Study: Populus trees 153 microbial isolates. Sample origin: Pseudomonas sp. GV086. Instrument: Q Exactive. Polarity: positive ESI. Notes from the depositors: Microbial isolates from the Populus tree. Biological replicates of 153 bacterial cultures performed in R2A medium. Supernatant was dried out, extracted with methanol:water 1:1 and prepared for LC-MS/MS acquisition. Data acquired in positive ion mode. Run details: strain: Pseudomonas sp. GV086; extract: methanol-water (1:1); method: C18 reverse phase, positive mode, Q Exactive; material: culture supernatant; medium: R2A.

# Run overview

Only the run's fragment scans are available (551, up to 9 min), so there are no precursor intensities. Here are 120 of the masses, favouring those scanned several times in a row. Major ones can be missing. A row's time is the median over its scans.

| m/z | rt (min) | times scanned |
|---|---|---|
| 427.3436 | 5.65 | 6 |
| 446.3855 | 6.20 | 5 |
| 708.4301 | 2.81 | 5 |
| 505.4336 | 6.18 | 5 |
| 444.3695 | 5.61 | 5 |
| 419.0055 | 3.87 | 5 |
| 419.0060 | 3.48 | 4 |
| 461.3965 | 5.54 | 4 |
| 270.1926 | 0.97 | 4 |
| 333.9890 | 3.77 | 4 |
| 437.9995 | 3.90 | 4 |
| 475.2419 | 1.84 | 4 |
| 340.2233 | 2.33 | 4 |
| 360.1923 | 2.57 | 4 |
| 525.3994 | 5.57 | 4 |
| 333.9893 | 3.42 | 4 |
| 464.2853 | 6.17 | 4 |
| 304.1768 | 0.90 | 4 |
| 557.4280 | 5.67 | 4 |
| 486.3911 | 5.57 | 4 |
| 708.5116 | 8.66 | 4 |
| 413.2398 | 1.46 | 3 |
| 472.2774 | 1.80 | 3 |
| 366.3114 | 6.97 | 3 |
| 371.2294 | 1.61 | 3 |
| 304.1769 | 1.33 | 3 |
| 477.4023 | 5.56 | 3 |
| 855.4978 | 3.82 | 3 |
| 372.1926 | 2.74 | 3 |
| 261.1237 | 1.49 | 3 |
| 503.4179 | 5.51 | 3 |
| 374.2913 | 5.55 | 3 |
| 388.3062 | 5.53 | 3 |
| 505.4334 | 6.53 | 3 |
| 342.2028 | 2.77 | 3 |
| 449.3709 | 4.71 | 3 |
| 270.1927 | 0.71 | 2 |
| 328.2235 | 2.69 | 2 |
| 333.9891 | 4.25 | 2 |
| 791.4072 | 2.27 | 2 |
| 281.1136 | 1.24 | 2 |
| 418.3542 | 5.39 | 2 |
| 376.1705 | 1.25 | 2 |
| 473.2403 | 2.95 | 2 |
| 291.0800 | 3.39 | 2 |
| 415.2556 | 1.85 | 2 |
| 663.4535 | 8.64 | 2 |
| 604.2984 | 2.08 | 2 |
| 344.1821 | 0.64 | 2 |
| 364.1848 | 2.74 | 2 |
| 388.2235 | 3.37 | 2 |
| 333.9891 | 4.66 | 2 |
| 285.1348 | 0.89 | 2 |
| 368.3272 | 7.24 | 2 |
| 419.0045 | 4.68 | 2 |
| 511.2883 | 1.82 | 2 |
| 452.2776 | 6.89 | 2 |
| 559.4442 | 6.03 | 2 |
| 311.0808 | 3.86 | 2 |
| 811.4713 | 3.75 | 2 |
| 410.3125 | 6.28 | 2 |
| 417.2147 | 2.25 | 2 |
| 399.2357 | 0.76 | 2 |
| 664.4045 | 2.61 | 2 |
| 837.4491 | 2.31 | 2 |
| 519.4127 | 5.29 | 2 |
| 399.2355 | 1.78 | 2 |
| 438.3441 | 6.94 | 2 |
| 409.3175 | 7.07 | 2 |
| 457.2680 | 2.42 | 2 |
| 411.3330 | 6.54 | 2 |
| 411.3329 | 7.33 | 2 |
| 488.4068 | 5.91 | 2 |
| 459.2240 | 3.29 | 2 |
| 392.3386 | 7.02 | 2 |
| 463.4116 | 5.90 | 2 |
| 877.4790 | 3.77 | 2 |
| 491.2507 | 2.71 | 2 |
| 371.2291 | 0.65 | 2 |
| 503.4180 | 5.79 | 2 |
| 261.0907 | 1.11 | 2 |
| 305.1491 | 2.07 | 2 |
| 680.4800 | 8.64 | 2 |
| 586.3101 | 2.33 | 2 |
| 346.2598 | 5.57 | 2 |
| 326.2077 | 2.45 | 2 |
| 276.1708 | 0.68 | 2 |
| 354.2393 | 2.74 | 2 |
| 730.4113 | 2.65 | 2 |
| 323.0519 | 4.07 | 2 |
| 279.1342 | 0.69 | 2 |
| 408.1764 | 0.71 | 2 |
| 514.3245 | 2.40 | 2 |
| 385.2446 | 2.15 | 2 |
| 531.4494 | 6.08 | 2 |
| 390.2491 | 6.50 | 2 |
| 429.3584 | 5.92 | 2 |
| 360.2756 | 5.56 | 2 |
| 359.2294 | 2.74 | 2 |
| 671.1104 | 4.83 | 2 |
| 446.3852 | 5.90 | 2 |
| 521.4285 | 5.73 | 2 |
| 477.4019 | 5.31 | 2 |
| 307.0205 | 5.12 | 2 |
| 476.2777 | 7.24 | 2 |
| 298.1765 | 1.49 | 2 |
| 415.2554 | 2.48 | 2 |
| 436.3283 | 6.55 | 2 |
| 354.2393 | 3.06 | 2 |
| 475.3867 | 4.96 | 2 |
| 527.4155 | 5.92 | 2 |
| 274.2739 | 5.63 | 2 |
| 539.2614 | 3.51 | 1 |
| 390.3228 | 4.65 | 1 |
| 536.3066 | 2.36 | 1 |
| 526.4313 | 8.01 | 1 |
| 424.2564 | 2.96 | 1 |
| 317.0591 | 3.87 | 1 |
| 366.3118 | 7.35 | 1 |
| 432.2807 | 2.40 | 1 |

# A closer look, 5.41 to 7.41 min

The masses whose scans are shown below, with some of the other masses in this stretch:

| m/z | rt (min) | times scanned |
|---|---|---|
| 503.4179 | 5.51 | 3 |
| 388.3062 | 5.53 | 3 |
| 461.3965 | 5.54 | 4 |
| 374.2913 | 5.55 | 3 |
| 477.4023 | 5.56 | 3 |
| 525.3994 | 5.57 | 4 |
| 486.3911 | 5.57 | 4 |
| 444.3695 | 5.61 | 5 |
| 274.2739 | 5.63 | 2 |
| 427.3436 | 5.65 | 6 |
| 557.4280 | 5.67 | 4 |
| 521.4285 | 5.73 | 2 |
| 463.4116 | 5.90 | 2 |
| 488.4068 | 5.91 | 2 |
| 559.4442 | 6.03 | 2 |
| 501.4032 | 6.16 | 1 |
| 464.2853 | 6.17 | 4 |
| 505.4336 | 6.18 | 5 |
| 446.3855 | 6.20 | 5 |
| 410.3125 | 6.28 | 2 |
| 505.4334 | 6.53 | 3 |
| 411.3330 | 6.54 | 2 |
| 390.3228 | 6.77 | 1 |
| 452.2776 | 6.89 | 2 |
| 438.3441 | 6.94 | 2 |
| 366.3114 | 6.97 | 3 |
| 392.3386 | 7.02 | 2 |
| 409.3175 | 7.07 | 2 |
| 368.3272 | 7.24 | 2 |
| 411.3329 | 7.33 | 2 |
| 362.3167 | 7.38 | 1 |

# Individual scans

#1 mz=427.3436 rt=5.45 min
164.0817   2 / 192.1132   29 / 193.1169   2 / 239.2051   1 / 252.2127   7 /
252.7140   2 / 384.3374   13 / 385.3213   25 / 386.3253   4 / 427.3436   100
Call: Losses from the precursor: HNCO to 384.3374. Candidate ion formulas, none certain: C26H43N4O+ 0.44.

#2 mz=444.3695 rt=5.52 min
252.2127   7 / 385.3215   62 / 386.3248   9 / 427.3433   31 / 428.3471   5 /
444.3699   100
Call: Losses from the precursor: NH3 to 427.3433.

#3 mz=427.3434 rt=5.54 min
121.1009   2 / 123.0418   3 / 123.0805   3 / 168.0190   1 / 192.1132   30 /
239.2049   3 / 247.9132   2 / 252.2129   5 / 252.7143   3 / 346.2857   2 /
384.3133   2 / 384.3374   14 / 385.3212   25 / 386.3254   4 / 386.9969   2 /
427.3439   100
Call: Losses from the precursor: HNCO to 384.3374. Candidate ion formulas, none certain: C26H43N4O+ 0.58. Top candidate: [M+H]+ of C26H42N4O. If C26H43N4O+: fragment formulas: 385.3212 C25H41N2O+, 384.3374 C25H42N3+, 346.2857 C21H36N3O+, 192.1132 C10H14N3O+, 123.0805 C8H11O+, 121.1009 C9H13+.

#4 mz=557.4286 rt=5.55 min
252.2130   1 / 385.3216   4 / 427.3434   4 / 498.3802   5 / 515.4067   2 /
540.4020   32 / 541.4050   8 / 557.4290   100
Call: Losses from the precursor: NH3 to 540.4020. Candidate ion formulas, none certain: C32H58N2NaO4+ 0.87; C32H56F3N2O2+ 0.13. Top candidate: [M+Na]+ of C32H58N2O4. If C32H58N2NaO4+: assigned product ions: 540.4020 C32H55NNaO4+, 515.4067 C31H56NaO4+, 385.3216 C25H41N2O+.

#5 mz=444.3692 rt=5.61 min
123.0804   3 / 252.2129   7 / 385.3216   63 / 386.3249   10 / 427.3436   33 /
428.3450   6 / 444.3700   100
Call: Losses from the precursor: NH3 to 427.3436.

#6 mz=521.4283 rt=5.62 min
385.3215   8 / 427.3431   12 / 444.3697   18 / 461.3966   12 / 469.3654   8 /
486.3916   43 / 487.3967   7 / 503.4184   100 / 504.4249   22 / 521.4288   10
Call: Losses from the precursor: H2O to 503.4184, H2O + NH3 to 486.3916.

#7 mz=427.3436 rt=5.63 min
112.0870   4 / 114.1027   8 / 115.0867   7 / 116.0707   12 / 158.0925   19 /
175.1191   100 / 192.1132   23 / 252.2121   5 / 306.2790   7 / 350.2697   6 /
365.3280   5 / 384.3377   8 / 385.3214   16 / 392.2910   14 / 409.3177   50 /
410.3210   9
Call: By mass alone: 158.0925 C6H12N3O2+, 116.0707 C5H10NO2+, 115.0867 C5H11N2O+, 114.1027 C5H12N3+.

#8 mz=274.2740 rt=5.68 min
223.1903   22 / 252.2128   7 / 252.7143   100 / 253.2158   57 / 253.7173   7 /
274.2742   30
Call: Tentative composition C16H36NO2+. Some main peaks are unassigned, so the spectrum may be mixed.

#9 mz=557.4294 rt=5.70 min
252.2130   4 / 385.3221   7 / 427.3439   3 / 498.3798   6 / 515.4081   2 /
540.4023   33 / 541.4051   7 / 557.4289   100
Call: Losses from the precursor: NH3 to 540.4023. Candidate ion formulas, none certain: C32H58N2NaO4+ 0.78; C32H56F3N2O2+ 0.22. Top candidate: [M+Na]+ of C32H58N2O4. If C32H58N2NaO4+: fragment formulas: 540.4023 C32H55NNaO4+, 515.4081 C31H56NaO4+, 385.3221 C25H41N2O+.

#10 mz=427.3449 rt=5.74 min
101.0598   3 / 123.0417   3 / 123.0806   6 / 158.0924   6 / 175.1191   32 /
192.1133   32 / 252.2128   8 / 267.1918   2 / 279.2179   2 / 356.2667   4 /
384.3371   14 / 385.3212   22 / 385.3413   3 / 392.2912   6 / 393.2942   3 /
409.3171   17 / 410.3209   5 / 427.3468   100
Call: By mass alone: 158.0924 C6H12N3O2+, 123.0806 C8H11O+, 101.0598 C5H9O2+.

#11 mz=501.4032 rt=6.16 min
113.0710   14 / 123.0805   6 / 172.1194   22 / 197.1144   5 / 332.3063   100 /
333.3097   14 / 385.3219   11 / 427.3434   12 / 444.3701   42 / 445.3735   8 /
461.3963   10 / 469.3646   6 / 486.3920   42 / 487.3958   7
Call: By mass alone: 172.1194 C6H14N5O+, 123.0805 C8H11O+, 113.0710 C5H9N2O+.

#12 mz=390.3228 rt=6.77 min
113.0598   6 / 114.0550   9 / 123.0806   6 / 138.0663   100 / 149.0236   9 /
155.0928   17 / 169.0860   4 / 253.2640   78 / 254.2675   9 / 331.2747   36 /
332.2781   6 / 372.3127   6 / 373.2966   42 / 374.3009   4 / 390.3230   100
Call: Tentative composition C22H40N5O+. Confidence 0.77.
Fragment ions:
- 390.3230 C22H40N5O+ precursor
- 373.2966 C22H37N4O+ (loss of NH3)
- 372.3127 C22H38N5+ (loss of H2O)
- 331.2747 C21H35N2O+ (loss of CH5N3)
- 253.2640 C16H33N2+
- 155.0928 C6H11N4O+
- 138.0663 C6H8N3O+
- 123.0806 C8H11O+

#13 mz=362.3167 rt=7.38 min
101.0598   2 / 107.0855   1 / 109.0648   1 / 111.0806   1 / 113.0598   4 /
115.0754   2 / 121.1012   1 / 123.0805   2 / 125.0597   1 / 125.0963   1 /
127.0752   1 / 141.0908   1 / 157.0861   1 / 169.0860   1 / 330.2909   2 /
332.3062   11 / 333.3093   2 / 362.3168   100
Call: Losses from the precursor: CH2O to 332.3062, CH4O to 330.2909. By mass alone: 157.0861 C8H13O3+, 141.0908 C8H13O2+, 127.0752 C7H11O2+, 125.0963 C8H13O+, 125.0597 C7H9O2+, 123.0805 C8H11O+, 121.1012 C9H13+, 115.0754 C6H11O2+, 113.0598 C6H9O2+, 111.0806 C7H11O+, 109.0648 C7H9O+, 107.0855 C8H11+, 101.0598 C5H9O2+.

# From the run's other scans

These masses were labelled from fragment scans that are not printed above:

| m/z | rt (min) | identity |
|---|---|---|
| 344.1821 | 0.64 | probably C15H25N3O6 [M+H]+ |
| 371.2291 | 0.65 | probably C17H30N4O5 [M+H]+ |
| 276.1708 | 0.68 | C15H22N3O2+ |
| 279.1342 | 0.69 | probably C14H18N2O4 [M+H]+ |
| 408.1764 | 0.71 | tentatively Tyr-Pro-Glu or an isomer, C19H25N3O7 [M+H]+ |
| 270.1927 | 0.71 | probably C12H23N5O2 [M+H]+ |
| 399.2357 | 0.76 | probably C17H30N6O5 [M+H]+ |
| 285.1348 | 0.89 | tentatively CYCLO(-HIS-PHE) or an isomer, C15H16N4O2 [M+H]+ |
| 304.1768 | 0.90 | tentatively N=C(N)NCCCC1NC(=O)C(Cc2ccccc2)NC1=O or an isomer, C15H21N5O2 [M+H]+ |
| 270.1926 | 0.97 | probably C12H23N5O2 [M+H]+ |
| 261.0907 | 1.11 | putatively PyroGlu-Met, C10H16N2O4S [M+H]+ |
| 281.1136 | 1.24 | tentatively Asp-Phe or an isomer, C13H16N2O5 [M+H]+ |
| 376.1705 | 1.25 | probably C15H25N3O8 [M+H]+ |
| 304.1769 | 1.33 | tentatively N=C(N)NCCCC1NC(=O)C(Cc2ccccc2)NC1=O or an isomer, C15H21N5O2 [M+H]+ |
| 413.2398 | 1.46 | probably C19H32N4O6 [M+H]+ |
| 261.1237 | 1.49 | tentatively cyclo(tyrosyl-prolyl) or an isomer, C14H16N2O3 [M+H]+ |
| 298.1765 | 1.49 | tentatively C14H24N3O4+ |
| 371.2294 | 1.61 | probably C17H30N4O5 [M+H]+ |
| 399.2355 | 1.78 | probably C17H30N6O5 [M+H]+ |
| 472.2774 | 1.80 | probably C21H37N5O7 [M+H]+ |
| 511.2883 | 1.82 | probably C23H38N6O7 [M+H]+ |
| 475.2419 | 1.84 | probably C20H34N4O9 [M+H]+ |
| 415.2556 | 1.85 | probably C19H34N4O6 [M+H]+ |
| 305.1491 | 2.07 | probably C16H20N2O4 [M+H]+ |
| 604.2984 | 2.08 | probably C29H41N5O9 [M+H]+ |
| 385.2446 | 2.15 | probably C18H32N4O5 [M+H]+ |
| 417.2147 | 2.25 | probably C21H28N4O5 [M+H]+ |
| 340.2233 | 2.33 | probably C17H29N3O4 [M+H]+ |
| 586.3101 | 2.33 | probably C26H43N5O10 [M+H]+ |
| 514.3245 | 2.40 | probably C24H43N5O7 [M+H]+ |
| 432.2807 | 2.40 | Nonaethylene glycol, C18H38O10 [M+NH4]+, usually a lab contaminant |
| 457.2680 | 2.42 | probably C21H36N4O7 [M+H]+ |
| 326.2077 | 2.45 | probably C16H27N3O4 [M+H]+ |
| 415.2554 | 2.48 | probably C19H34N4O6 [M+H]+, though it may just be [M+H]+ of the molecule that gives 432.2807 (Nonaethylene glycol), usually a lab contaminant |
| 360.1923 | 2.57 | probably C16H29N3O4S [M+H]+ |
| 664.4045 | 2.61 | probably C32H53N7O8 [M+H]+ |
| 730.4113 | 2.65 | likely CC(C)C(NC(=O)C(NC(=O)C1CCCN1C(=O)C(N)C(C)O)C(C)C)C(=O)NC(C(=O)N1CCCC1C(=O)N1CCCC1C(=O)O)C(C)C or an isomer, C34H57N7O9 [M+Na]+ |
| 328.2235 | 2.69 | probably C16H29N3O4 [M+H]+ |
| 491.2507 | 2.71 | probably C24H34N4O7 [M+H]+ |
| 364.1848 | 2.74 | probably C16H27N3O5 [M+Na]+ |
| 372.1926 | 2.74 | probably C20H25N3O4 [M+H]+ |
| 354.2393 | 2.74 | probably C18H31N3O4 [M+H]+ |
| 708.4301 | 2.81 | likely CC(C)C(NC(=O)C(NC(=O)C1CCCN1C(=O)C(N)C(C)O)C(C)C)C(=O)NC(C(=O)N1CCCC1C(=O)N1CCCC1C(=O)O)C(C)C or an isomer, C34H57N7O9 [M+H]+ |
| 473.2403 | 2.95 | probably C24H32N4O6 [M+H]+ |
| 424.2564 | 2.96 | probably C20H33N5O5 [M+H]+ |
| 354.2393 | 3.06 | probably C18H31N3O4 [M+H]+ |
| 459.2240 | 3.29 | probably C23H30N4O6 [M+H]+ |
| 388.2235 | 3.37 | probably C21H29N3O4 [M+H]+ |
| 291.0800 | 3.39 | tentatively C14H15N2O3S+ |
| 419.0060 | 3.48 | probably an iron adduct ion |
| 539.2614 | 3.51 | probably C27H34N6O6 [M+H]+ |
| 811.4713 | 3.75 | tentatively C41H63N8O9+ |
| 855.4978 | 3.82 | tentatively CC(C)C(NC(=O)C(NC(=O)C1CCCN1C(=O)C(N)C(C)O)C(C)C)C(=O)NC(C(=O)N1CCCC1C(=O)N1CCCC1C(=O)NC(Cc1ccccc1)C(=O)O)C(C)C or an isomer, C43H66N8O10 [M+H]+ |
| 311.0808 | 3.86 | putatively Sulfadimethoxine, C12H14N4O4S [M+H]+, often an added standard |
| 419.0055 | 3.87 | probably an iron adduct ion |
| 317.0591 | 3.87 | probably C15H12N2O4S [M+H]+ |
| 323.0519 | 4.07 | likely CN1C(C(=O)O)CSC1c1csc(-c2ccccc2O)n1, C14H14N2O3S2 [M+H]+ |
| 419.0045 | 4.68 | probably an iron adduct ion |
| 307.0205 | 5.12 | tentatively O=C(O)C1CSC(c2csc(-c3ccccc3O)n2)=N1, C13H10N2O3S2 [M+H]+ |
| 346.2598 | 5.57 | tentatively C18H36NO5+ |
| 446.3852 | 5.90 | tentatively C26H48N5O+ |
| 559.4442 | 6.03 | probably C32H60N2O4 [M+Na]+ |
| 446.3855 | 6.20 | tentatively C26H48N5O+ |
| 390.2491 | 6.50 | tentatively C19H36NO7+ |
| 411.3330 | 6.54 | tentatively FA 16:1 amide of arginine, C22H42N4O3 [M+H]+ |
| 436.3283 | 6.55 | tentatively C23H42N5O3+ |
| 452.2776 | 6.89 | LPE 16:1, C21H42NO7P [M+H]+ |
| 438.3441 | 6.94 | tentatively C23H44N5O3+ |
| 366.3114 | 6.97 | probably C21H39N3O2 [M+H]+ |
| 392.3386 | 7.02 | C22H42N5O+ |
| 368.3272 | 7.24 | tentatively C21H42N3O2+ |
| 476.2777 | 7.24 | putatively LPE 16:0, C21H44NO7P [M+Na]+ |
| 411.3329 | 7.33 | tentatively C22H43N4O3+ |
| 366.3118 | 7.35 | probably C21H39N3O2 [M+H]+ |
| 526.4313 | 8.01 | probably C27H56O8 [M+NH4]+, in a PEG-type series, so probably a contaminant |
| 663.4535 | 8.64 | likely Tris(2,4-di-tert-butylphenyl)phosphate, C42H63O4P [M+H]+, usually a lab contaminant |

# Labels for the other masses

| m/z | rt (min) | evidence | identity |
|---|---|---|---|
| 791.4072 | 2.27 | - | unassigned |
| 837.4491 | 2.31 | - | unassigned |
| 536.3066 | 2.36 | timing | probably [M+Na]+ of the molecule that gives 514.3245 (C24H43N5O7) |
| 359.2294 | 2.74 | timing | probably [M+NH4]+ of the molecule that gives 364.1848 (C16H27N3O5) |
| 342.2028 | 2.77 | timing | probably [M+H]+ of the molecule that gives 364.1848 (C16H27N3O5) |
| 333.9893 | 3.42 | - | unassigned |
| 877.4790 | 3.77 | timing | probably [M+Na]+ of the molecule that gives 855.4978 (C43H66N8O10) |
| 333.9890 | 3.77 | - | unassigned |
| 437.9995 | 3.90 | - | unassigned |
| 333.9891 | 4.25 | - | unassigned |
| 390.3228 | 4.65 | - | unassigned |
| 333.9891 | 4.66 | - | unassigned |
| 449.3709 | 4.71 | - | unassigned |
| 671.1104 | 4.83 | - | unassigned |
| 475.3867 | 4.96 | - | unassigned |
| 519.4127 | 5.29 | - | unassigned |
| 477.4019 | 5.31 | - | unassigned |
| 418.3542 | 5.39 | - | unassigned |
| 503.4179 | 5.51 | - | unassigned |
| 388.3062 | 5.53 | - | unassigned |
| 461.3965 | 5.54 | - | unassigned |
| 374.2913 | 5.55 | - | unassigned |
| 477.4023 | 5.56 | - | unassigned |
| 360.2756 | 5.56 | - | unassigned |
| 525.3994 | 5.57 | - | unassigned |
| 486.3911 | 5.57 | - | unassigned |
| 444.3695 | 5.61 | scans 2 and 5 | unassigned |
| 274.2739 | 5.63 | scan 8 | tentatively C16H36NO2+ (the spectrum may be mixed) |
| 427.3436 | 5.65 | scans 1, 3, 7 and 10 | unassigned |
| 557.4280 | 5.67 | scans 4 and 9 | unassigned |
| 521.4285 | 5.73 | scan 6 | unassigned |
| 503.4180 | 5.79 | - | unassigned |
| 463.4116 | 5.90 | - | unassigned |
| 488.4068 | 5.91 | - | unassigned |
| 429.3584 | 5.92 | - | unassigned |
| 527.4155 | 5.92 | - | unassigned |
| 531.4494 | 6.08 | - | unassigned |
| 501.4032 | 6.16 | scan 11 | unassigned |
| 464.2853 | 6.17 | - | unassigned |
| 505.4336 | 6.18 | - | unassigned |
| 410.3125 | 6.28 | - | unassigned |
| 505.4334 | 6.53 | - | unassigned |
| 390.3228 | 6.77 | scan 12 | tentatively C22H40N5O+ |
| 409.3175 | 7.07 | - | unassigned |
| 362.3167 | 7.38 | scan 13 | unassigned |
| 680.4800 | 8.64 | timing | probably [M+NH4]+ of the molecule that gives 663.4535 (likely Tris(2,4-di-tert-butylphenyl)phosphate), usually a lab contaminant |
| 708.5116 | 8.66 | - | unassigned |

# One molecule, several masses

- At 2.40 min, 2 masses probably come from one molecule, C24H43N5O7: 514.3245 [M+H]+ and 536.3066 [M+Na]+.
- At 2.74 min, 3 masses probably come from one molecule, C16H27N3O5: 364.1848 [M+Na]+, 342.2028 [M+H]+ and 359.2294 [M+NH4]+.
- At 3.82 min, 2 masses probably come from one molecule, tentatively CC(C)C(NC(=O)C(NC(=O)C1CCCN1C(=O)C(N)C(C)O)C(C)C)C(=O)NC(C(=O)N1CCCC1C(=O)N1CCCC1C(=O)NC(Cc1ccccc1)C(=O)O)C(C)C or an isomer (C43H66N8O10): 855.4978 [M+H]+ and 877.4790 [M+Na]+.
- At 8.64 min, 2 masses probably come from one molecule, likely Tris(2,4-di-tert-butylphenyl)phosphate (C42H63O4P), usually a lab contaminant: 663.4535 [M+H]+ and 680.4800 [M+NH4]+.